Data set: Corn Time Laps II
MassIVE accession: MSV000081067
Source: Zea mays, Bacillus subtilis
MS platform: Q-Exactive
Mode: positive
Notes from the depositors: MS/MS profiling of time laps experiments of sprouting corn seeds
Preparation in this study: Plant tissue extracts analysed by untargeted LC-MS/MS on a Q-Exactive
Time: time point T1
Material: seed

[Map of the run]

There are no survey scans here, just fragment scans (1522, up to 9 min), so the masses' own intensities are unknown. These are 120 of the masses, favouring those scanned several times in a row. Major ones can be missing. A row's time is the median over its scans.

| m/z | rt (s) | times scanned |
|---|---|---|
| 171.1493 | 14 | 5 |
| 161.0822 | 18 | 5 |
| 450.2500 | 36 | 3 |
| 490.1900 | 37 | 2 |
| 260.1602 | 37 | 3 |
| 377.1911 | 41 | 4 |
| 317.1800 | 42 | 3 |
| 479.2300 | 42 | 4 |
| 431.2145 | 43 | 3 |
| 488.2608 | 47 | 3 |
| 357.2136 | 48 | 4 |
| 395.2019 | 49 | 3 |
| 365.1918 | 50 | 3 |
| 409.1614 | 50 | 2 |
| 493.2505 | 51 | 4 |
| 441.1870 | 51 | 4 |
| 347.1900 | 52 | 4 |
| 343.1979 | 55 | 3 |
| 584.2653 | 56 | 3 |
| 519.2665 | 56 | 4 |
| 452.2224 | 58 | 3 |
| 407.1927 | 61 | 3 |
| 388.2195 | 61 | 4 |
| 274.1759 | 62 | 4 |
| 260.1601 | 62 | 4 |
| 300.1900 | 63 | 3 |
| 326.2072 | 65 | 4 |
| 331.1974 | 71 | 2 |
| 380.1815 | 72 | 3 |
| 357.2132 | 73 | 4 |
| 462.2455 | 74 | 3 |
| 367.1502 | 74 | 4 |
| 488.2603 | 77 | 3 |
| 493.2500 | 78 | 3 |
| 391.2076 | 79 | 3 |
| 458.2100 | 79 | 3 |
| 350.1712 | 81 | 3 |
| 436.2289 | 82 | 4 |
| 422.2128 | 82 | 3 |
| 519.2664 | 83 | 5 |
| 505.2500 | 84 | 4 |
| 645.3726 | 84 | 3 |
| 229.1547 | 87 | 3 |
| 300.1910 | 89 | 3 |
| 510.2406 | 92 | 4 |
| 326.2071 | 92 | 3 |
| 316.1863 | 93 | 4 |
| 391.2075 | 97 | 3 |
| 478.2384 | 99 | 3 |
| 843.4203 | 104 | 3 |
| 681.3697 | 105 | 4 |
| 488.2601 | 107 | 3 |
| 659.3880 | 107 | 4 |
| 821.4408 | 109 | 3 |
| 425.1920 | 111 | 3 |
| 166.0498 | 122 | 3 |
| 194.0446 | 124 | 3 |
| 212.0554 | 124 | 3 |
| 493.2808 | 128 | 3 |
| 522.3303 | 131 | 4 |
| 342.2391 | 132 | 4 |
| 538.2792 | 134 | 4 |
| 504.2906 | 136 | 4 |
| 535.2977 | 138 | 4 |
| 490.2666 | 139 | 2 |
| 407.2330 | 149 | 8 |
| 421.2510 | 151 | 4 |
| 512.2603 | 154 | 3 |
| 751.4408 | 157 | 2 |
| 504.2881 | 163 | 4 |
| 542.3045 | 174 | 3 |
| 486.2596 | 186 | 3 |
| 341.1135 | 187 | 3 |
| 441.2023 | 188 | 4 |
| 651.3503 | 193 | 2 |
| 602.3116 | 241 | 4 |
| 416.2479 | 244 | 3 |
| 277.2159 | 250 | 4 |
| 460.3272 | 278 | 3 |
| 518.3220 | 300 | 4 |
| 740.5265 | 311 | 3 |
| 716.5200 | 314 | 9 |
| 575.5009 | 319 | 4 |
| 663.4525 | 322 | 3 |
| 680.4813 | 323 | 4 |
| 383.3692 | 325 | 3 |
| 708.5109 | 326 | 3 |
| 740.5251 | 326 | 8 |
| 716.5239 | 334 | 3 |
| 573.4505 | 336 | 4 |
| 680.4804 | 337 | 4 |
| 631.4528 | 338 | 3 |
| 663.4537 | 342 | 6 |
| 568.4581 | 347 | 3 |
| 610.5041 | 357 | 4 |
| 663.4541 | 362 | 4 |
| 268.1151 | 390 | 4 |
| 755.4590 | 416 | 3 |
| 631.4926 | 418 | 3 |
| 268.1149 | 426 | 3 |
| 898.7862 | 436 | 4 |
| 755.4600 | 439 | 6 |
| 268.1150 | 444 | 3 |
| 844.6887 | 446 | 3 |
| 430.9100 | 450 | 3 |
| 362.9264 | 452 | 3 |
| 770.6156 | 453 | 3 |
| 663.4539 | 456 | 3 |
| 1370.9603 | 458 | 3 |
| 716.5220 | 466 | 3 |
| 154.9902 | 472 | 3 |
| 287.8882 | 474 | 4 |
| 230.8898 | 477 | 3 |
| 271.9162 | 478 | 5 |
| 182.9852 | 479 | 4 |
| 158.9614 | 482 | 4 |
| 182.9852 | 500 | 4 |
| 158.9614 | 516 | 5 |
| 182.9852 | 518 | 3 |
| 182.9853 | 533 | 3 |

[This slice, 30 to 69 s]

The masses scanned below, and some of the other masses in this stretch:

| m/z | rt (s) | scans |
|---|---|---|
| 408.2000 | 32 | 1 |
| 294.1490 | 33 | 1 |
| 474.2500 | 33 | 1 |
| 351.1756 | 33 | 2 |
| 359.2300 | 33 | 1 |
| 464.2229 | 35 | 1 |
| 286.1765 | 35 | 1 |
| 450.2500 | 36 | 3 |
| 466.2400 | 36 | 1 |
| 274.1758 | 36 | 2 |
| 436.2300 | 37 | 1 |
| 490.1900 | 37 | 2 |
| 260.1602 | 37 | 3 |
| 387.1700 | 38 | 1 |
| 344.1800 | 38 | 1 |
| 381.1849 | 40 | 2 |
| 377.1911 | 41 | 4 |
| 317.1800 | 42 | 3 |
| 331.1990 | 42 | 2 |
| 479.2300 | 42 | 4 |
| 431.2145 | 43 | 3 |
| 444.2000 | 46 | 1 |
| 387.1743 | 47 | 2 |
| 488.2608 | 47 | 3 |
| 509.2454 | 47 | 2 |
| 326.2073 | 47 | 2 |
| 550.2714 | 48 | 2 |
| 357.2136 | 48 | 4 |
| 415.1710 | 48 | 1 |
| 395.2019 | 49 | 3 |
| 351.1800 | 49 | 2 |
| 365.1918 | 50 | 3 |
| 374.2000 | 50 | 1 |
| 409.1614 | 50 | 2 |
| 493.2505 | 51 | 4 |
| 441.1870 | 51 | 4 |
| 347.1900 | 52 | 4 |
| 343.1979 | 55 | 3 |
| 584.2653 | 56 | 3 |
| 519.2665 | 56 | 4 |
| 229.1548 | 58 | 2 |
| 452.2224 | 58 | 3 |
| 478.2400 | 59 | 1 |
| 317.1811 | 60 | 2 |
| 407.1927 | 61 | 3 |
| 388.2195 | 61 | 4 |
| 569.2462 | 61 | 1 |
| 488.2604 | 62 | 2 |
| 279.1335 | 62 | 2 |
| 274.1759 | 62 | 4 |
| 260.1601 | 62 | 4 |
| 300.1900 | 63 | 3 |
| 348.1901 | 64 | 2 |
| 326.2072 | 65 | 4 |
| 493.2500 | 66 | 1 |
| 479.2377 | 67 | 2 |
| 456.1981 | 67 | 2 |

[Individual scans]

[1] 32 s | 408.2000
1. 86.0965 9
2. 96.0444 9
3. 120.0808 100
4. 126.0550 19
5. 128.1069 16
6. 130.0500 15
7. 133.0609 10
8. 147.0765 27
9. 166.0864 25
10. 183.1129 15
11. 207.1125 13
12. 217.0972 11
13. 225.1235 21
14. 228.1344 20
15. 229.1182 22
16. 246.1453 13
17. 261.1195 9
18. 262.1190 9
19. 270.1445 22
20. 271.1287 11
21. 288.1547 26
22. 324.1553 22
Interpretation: Ion C16H30N3O9+, likely [M+H]+ of C16H29N3O9; structure open. This scan alone may not settle the call. (p = 0.73).
Annotated peaks: 324.1553 = C15H22N3O5+; 288.1547 = C12H22N3O5+; 271.1287 = C12H19N2O5+; 270.1445 = C12H20N3O4+; 262.1190 = C13H16N3O3+; 246.1453 = C10H20N3O4+; 229.1182 = C10H17N2O4+; 228.1344 = C10H18N3O3+; 225.1235 = C11H17N2O3+; 217.0972 = C12H13N2O2+; 207.1125 = C11H15N2O2+; 183.1129 = C9H15N2O2+; 166.0864 = C9H12NO2+; 147.0765 = C5H11N2O3+; 133.0609 = C4H9N2O3+; 130.0500 = C5H8NO3+; 128.1069 = C7H14NO+; 126.0550 = C6H8NO2+; 120.0808 = C8H10N+; 96.0444 = C5H6NO+; 86.0965 = C5H12N+

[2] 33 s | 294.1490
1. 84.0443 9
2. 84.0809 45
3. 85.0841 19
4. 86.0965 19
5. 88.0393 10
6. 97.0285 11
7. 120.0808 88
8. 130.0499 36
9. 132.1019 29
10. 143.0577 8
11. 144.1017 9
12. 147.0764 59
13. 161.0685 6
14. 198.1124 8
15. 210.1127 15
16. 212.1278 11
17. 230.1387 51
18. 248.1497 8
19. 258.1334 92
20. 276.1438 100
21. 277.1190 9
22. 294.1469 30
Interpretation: By mass alone: 130.0499 C5H8NO3+, 120.0808 C8H10N+, 88.0393 C3H6NO2+, 86.0965 C5H12N+, 84.0809 C5H10N+, 84.0443 C4H6NO+.

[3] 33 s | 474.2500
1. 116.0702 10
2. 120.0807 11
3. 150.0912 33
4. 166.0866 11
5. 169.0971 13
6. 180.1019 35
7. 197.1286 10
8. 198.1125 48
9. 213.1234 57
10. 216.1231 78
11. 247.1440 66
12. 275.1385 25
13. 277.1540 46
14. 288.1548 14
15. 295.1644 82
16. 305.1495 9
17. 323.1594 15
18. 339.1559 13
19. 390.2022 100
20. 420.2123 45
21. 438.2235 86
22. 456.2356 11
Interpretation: By mass alone: 120.0807 C8H10N+, 116.0702 C5H10NO2+.

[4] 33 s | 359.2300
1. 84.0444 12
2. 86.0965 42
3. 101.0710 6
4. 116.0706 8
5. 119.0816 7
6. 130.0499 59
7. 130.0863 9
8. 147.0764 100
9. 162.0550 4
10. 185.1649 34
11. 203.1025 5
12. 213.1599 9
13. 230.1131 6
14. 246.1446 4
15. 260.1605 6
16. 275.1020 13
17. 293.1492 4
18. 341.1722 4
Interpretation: Ion C16H31N4O5+, likely [M+H]+ of C16H30N4O5; structure open. (p = 0.94).
Possible structures for C16H30N4O5 [M+H]+ (probability): 21% Val-Leu-Gln, CC(C)CC(NC(=O)C(N)C(C)C)C(=O)NC(CCC(N)=O)C(=O)O; 12% Val-Ile-Gln, CCC(C)C(NC(=O)C(N)C(C)C)C(=O)NC(CCC(N)=O)C(=O)O; 67% none of these
Annotated peaks: 260.1605 = C11H22N3O4+; 246.1446 = C10H20N3O4+; 230.1131 = C9H16N3O4+; 213.1599 = C11H21N2O2+; 203.1025 = C8H15N2O4+; 185.1649 = C10H21N2O+; 162.0550 = C9H8NO2+; 147.0764 = C5H11N2O3+; 130.0863 = C6H12NO2+; 130.0499 = C5H8NO3+; 119.0816 = C4H11N2O2+; 116.0706 = C5H10NO2+; 101.0710 = C4H9N2O+; 86.0965 = C5H12N+; 84.0444 = C4H6NO+

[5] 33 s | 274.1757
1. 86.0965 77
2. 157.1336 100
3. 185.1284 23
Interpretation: Ion C12H24N3O4+, likely [M+H]+ of C12H23N3O4; structure open. (p = 0.90).
Possible structures for C12H23N3O4 [M+H]+ (probability): 37% Ala-Ile-Ala, CCC(C)C(NC(=O)C(C)N)C(=O)NC(C)C(=O)O; 16% Ala-Leu-Ala, CC(C)CC(NC(=O)C(C)N)C(=O)NC(C)C(=O)O; 13% Leu-Ala-Ala, CC(C)CC(N)C(=O)NC(C)C(=O)NC(C)C(=O)O; 12% Ile-Ala-Ala, CCC(C)C(N)C(=O)NC(C)C(=O)NC(C)C(=O)O; 22% none of these
Annotated peaks: 185.1284 = C9H17N2O2+; 157.1336 = C8H17N2O+; 86.0965 = C5H12N+

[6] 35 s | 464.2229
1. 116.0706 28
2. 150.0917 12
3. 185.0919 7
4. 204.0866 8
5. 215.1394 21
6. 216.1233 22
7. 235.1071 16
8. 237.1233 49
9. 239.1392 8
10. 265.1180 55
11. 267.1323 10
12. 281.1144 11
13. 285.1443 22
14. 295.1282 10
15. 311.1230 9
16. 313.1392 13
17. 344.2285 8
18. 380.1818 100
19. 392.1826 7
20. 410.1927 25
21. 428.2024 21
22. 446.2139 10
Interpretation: Losses from the precursor: 2 H2O to 428.2024, 3 H2O to 410.1927. By mass alone: 116.0706 C5H10NO2+.

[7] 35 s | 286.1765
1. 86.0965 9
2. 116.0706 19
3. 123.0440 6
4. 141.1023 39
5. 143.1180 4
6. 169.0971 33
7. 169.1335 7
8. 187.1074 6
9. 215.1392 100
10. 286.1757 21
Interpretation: Tentatively Ala-Pro-Val, CC(N)C(=O)N1CCCC1C(=O)NC(C(=O)O)C(C)C or a related isomer (C13H23N3O4, [M+H]+). (p = 0.68). Likely class: Carboxylic acids and derivatives.
Annotated peaks: 286.1757 = precursor; 215.1392 = C10H19N2O3+; 187.1074 = C8H15N2O3+; 169.1335 = C9H17N2O+; 169.0971 = C8H13N2O2+; 143.1180 = C7H15N2O+; 141.1023 = C7H13N2O+; 123.0440 = C7H7O2+; 116.0706 = C5H10NO2+; 86.0965 = C5H12N+

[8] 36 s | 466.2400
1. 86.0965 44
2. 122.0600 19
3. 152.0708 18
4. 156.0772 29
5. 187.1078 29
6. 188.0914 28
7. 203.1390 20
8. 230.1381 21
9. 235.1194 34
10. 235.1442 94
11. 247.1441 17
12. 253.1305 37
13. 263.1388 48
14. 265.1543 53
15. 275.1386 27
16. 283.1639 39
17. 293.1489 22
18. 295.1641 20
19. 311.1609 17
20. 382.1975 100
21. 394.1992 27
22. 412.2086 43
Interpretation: Losses from the precursor: 3 H2O to 412.2086. By mass alone: 86.0965 C5H12N+.

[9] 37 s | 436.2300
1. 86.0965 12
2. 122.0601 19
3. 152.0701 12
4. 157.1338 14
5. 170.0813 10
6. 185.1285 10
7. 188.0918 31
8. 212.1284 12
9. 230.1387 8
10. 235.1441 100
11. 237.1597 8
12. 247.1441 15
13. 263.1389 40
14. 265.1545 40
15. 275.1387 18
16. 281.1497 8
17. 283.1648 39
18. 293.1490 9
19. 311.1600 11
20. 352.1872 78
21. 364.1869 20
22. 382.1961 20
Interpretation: Tentative composition C18H34N3O9+. This scan alone may not settle the call. (p = 0.51).
Annotated peaks: 382.1961 = C18H28N3O6+; 364.1869 = C18H26N3O5+; 352.1872 = C17H26N3O5+; 311.1600 = C15H23N2O5+; 293.1490 = C15H21N2O4+; 283.1648 = C14H23N2O4+; 275.1387 = C15H19N2O3+; 237.1597 = C13H21N2O2+; 235.1441 = C13H19N2O2+; 230.1387 = C11H20NO4+; 212.1284 = C11H18NO3+; 188.0918 = C8H14NO4+; 185.1285 = C9H17N2O2+; 170.0813 = C8H12NO3+; 157.1338 = C8H17N2O+; 152.0701 = C8H10NO2+; 122.0601 = C7H8NO+; 86.0965 = C5H12N+

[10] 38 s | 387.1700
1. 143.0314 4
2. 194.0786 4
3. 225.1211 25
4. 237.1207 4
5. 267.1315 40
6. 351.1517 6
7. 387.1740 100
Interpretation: Ion C15H28N2NaO8+, likely [M+Na]+ of C15H28N2O8; structure open. (p = 0.80).
Annotated peaks: 387.1740 = precursor; 267.1315 = C11H20N2NaO4+; 237.1207 = C10H18N2NaO3+; 225.1211 = C9H18N2NaO3+; 194.0786 = C8H13NNaO3+; 143.0314 = C4H8NaO4+

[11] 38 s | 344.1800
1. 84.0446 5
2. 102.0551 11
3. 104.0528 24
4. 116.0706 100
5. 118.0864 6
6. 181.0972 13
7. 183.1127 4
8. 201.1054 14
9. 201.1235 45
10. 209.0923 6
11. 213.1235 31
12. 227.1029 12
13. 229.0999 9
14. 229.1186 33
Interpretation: Tentatively Val-Glu-Pro, CC(C)C(N)C(=O)NC(CCC(=O)O)C(=O)N1CCCC1C(=O)O or a related isomer (C15H25N3O6, [M+H]+). (p = 0.61). Likely class: Carboxylic acids and derivatives.
Annotated peaks: 229.1186 = C10H17N2O4+; 227.1029 = C10H15N2O4+; 213.1235 = C10H17N2O3+; 209.0923 = C10H13N2O3+; 201.1235 = C9H17N2O3+; 183.1127 = C9H15N2O2+; 181.0972 = C9H13N2O2+; 118.0864 = C5H12NO2+; 116.0706 = C5H10NO2+; 102.0551 = C4H8NO2+; 84.0446 = C4H6NO+

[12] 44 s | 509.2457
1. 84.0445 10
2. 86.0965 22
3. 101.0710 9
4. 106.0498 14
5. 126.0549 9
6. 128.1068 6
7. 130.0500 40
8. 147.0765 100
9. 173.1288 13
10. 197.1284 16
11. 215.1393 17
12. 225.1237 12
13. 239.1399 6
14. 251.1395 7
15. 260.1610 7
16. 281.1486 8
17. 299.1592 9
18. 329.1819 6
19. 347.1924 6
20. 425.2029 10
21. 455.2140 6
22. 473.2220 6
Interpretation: Ion C20H37N4O11+, likely [M+H]+ of C20H36N4O11; structure open. (p = 0.90).
Annotated peaks: 473.2220 = C20H33N4O9+; 455.2140 = C20H31N4O8+; 347.1924 = C14H27N4O6+; 329.1819 = C14H25N4O5+; 299.1592 = C14H23N2O5+; 281.1486 = C14H21N2O4+; 260.1610 = C11H22N3O4+; 251.1395 = C13H19N2O3+; 239.1399 = C12H19N2O3+; 225.1237 = C11H17N2O3+; 215.1393 = C10H19N2O3+; 197.1284 = C10H17N2O2+; 173.1288 = C8H17N2O2+; 147.0765 = C5H11N2O3+; 130.0500 = C5H8NO3+; 128.1068 = C7H14NO+; 126.0549 = C6H8NO2+; 106.0498 = C3H8NO3+; 101.0710 = C4H9N2O+; 86.0965 = C5H12N+; 84.0445 = C4H6NO+

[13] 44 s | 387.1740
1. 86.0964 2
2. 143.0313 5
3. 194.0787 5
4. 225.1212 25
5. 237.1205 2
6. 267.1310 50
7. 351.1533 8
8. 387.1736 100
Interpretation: Ion C15H28N2NaO8+, likely [M+Na]+ of C15H28N2O8; structure open. (p = 0.80).
Annotated peaks: 387.1736 = precursor; 267.1310 = C11H20N2NaO4+; 237.1205 = C10H18N2NaO3+; 225.1212 = C9H18N2NaO3+; 194.0787 = C8H13NNaO3+; 143.0313 = C4H8NaO4+; 86.0964 = C5H12N+

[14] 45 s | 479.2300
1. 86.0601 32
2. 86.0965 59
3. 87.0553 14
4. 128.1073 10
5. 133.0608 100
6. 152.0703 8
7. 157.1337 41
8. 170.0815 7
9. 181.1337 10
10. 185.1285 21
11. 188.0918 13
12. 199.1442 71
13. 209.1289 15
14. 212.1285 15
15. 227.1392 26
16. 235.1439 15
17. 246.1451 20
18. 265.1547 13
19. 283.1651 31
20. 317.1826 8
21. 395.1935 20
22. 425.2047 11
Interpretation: Tentative composition C19H35N4O10+. (p = 0.59).
Annotated peaks: 425.2047 = C19H29N4O7+; 317.1826 = C13H25N4O5+; 283.1651 = C14H23N2O4+; 265.1547 = C14H21N2O3+; 246.1451 = C10H20N3O4+; 235.1439 = C13H19N2O2+; 227.1392 = C11H19N2O3+; 212.1285 = C11H18NO3+; 209.1289 = C11H17N2O2+; 199.1442 = C10H19N2O2+; 188.0918 = C8H14NO4+; 185.1285 = C9H17N2O2+; 181.1337 = C10H17N2O+; 170.0815 = C8H12NO3+; 157.1337 = C8H17N2O+; 152.0703 = C8H10NO2+; 133.0608 = C4H9N2O3+; 128.1073 = C7H14NO+; 87.0553 = C3H7N2O+; 86.0965 = C5H12N+; 86.0601 = C4H8NO+

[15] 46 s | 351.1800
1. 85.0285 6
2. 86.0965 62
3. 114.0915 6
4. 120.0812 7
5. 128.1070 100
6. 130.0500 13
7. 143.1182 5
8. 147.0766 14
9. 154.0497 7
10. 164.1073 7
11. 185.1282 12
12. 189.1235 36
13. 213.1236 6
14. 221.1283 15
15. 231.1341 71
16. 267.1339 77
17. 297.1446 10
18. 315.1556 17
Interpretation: By mass alone: 130.0500 C5H8NO3+, 120.0812 C8H10N+, 86.0965 C5H12N+, 85.0285 C4H5O2+.

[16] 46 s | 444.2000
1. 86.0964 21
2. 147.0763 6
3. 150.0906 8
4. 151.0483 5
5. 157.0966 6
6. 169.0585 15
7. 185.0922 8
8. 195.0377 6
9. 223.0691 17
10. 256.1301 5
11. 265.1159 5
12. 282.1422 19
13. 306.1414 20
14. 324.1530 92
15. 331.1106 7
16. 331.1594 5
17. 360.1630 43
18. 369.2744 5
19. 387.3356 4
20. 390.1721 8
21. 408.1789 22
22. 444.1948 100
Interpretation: Losses from the precursor: 2 H2O to 408.1789. By mass alone: 86.0964 C5H12N+.

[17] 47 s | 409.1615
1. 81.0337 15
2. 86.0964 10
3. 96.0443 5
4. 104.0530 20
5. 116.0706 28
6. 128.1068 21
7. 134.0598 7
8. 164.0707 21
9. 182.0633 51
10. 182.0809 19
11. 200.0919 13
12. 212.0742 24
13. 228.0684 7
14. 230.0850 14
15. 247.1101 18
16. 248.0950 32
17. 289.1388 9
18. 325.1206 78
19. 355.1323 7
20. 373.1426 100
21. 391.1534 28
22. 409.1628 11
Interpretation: Losses from the precursor: H2O to 391.1534, 2 H2O to 373.1426, C6H10O5 to 247.1101. By mass alone: 116.0706 C5H10NO2+, 86.0964 C5H12N+. Formula candidates: C16H29N2O8S+, score 0.18.

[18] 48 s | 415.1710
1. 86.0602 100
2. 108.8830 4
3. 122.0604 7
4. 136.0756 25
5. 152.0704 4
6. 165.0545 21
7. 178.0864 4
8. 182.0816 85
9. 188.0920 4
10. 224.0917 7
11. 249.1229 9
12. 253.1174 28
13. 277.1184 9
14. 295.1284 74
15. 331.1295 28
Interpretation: Ion C18H27N2O9+, likely [M+H]+ of C18H26N2O9; structure open. This scan alone may not settle the call. (p = 0.80).
Annotated peaks: 331.1295 = C17H19N2O5+; 295.1284 = C14H19N2O5+; 277.1184 = C14H17N2O4+; 253.1174 = C12H17N2O4+; 249.1229 = C13H17N2O3+; 224.0917 = C11H14NO4+; 188.0920 = C8H14NO4+; 182.0816 = C9H12NO3+; 178.0864 = C10H12NO2+; 165.0545 = C9H9O3+; 152.0704 = C8H10NO2+; 136.0756 = C8H10NO+; 122.0604 = C7H8NO+; 86.0602 = C4H8NO+

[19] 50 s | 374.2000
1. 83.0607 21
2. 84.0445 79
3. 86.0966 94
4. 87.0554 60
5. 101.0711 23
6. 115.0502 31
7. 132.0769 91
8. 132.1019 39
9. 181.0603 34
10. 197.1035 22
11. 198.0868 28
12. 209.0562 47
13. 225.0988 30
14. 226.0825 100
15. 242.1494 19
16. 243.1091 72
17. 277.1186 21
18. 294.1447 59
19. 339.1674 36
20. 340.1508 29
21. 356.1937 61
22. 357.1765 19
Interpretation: Tentative composition C15H28N5O6+. (p = 0.79).
Annotated peaks: 357.1765 = C15H25N4O6+; 356.1937 = C15H26N5O5+; 339.1674 = C15H23N4O5+; 294.1447 = C14H20N3O4+; 277.1186 = C14H17N2O4+; 243.1091 = C9H15N4O4+; 242.1494 = C11H20N3O3+; 226.0825 = C9H12N3O4+; 225.0988 = C9H13N4O3+; 198.0868 = C8H12N3O3+; 197.1035 = C8H13N4O2+; 181.0603 = C8H9N2O3+; 132.1019 = C6H14NO2+; 132.0769 = C4H10N3O2+; 115.0502 = C4H7N2O2+; 101.0711 = C4H9N2O+; 87.0554 = C3H7N2O+; 86.0966 = C5H12N+; 84.0445 = C4H6NO+; 83.0607 = C4H7N2+

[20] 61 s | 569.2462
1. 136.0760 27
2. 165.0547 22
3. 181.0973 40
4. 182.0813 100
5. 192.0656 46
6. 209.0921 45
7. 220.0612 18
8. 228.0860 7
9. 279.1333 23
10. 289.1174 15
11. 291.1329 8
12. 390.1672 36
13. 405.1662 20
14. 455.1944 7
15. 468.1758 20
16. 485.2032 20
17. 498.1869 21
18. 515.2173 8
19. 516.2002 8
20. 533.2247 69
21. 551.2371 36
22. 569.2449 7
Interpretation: Ion C25H37N4O11+, likely [M+H]+ of C25H36N4O11; structure open. (p = 0.83).
Possible structures for C25H36N4O11 [M+H]+ (probability): 11% NC(=O)CCC(NCC(=O)C(O)C(O)C(O)CO)C(=O)N1CCCC1C(=O)NC(Cc1ccc(O)cc1)C(=O)O (in silico); 89% none of these
Annotated peaks: 569.2449 = precursor; 551.2371 = C25H35N4O10+; 533.2247 = C25H33N4O9+; 516.2002 = C25H30N3O9+; 515.2173 = C25H31N4O8+; 498.1869 = C25H28N3O8+; 468.1758 = C24H26N3O7+; 405.1662 = C20H25N2O7+; 291.1329 = C15H19N2O4+; 289.1174 = C15H17N2O4+; 279.1333 = C14H19N2O4+; 228.0860 = C10H14NO5+; 220.0612 = C11H10NO4+; 209.0921 = C10H13N2O3+; 192.0656 = C10H10NO3+; 182.0813 = C9H12NO3+; 181.0973 = C9H13N2O2+; 165.0547 = C9H9O3+; 136.0760 = C8H10NO+

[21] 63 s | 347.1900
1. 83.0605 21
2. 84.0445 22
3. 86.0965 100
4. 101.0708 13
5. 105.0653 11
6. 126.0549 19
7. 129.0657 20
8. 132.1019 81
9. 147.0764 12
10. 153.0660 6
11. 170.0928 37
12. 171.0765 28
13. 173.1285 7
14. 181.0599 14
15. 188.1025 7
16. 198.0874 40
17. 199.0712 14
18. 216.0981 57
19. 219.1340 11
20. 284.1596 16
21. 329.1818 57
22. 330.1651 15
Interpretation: Tentative composition C14H27N4O6+. This scan alone may not settle the call. (p = 0.59).
Annotated peaks: 330.1651 = C14H24N3O6+; 329.1818 = C14H25N4O5+; 284.1596 = C13H22N3O4+; 219.1340 = C9H19N2O4+; 216.0981 = C8H14N3O4+; 199.0712 = C8H11N2O4+; 198.0874 = C8H12N3O3+; 188.1025 = C7H14N3O3+; 181.0599 = C8H9N2O3+; 173.1285 = C8H17N2O2+; 171.0765 = C7H11N2O3+; 170.0928 = C7H12N3O2+; 153.0660 = C7H9N2O2+; 147.0764 = C5H11N2O3+; 132.1019 = C6H14NO2+; 129.0657 = C5H9N2O2+; 126.0549 = C6H8NO2+; 105.0653 = C3H9N2O2+; 101.0708 = C4H9N2O+; 86.0965 = C5H12N+; 84.0445 = C4H6NO+; 83.0605 = C4H7N2+

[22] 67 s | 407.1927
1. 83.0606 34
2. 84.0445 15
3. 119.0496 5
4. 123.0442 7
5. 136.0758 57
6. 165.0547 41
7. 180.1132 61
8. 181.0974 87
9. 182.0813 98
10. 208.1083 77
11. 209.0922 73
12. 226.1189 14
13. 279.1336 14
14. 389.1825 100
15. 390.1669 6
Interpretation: Tentatively Gln-Pro-Tyr, NC(=O)CCC(N)C(=O)N1CCCC1C(=O)NC(Cc1ccc(O)cc1)C(=O)O or a related isomer (C19H26N4O6, [M+H]+). (p = 0.68).
Annotated peaks: 390.1669 = C19H24N3O6+; 389.1825 = C19H25N4O5+; 279.1336 = C14H19N2O4+; 226.1189 = C10H16N3O3+; 209.0922 = C10H13N2O3+; 208.1083 = C10H14N3O2+; 182.0813 = C9H12NO3+; 181.0974 = C9H13N2O2+; 180.1132 = C9H14N3O+; 165.0547 = C9H9O3+; 136.0758 = C8H10NO+; 123.0442 = C7H7O2+; 119.0496 = C8H7O+; 84.0445 = C4H6NO+; 83.0606 = C4H7N2+

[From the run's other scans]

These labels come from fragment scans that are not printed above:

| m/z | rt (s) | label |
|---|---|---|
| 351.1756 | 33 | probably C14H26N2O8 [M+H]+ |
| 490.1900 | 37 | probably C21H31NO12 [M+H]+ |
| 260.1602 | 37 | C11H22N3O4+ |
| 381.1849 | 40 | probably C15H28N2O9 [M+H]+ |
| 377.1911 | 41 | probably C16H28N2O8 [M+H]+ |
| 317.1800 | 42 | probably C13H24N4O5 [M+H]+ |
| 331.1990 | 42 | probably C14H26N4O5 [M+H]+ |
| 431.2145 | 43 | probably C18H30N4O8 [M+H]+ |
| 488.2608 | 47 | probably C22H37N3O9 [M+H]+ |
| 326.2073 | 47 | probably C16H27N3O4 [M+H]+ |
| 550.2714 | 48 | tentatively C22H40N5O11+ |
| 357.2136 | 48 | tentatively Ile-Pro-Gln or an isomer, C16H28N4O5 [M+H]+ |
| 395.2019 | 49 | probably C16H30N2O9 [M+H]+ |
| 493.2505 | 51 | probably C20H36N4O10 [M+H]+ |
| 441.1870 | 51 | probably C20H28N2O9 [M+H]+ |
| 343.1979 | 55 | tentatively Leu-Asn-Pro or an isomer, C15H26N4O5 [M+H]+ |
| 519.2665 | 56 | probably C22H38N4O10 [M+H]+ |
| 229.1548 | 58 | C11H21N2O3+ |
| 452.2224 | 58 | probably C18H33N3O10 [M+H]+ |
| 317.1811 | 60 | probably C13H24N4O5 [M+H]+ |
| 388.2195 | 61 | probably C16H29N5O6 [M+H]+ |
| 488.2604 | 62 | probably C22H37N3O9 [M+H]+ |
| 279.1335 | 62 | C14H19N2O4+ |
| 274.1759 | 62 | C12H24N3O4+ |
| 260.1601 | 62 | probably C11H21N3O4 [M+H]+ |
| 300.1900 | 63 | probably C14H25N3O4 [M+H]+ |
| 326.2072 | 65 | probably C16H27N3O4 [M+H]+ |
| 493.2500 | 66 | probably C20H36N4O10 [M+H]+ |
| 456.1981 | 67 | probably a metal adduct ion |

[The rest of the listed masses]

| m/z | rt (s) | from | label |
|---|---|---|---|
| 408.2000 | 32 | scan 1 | probably C16H29N3O9 [M+H]+ |
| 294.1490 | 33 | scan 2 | no label |
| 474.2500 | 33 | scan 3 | no label |
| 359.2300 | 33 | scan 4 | probably C16H30N4O5 [M+H]+ |
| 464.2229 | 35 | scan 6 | no label |
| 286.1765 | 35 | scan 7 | tentatively Ala-Pro-Val or an isomer, C13H23N3O4 [M+H]+ |
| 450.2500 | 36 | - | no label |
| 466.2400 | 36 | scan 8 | no label |
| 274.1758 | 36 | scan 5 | probably C12H23N3O4 [M+H]+ |
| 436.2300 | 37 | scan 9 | tentatively C18H34N3O9+ |
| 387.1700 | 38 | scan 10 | probably C15H28N2O8 [M+Na]+ |
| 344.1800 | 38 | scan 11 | tentatively Val-Glu-Pro or an isomer, C15H25N3O6 [M+H]+ |
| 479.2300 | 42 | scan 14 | tentatively C19H35N4O10+ |
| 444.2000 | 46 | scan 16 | no label |
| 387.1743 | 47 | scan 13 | probably C15H28N2O8 [M+Na]+ |
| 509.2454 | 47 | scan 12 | probably C20H36N4O11 [M+H]+ |
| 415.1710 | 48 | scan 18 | probably C18H26N2O9 [M+H]+ |
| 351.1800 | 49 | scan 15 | no label |
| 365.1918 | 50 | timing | probably [M+H]+ of the molecule that gives 387.1743 (C15H28N2O8) |
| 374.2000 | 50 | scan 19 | tentatively C15H28N5O6+ |
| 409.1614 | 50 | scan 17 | no label |
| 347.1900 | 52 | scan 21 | tentatively C14H27N4O6+ |
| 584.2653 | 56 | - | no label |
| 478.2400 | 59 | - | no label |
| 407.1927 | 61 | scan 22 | tentatively Gln-Pro-Tyr or an isomer, C19H26N4O6 [M+H]+ |
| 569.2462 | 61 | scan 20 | probably C25H36N4O11 [M+H]+ |
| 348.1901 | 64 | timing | probably [M+Na]+ of the molecule that gives 326.2072 (C16H27N3O4) |
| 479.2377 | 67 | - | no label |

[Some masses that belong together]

- At 47 s, 2 masses probably come from one molecule, C15H28N2O8: 387.1743 [M+Na]+ and 365.1918 [M+H]+.
- At 65 s, 2 masses probably come from one molecule, C16H27N3O4: 326.2072 [M+H]+ and 348.1901 [M+Na]+.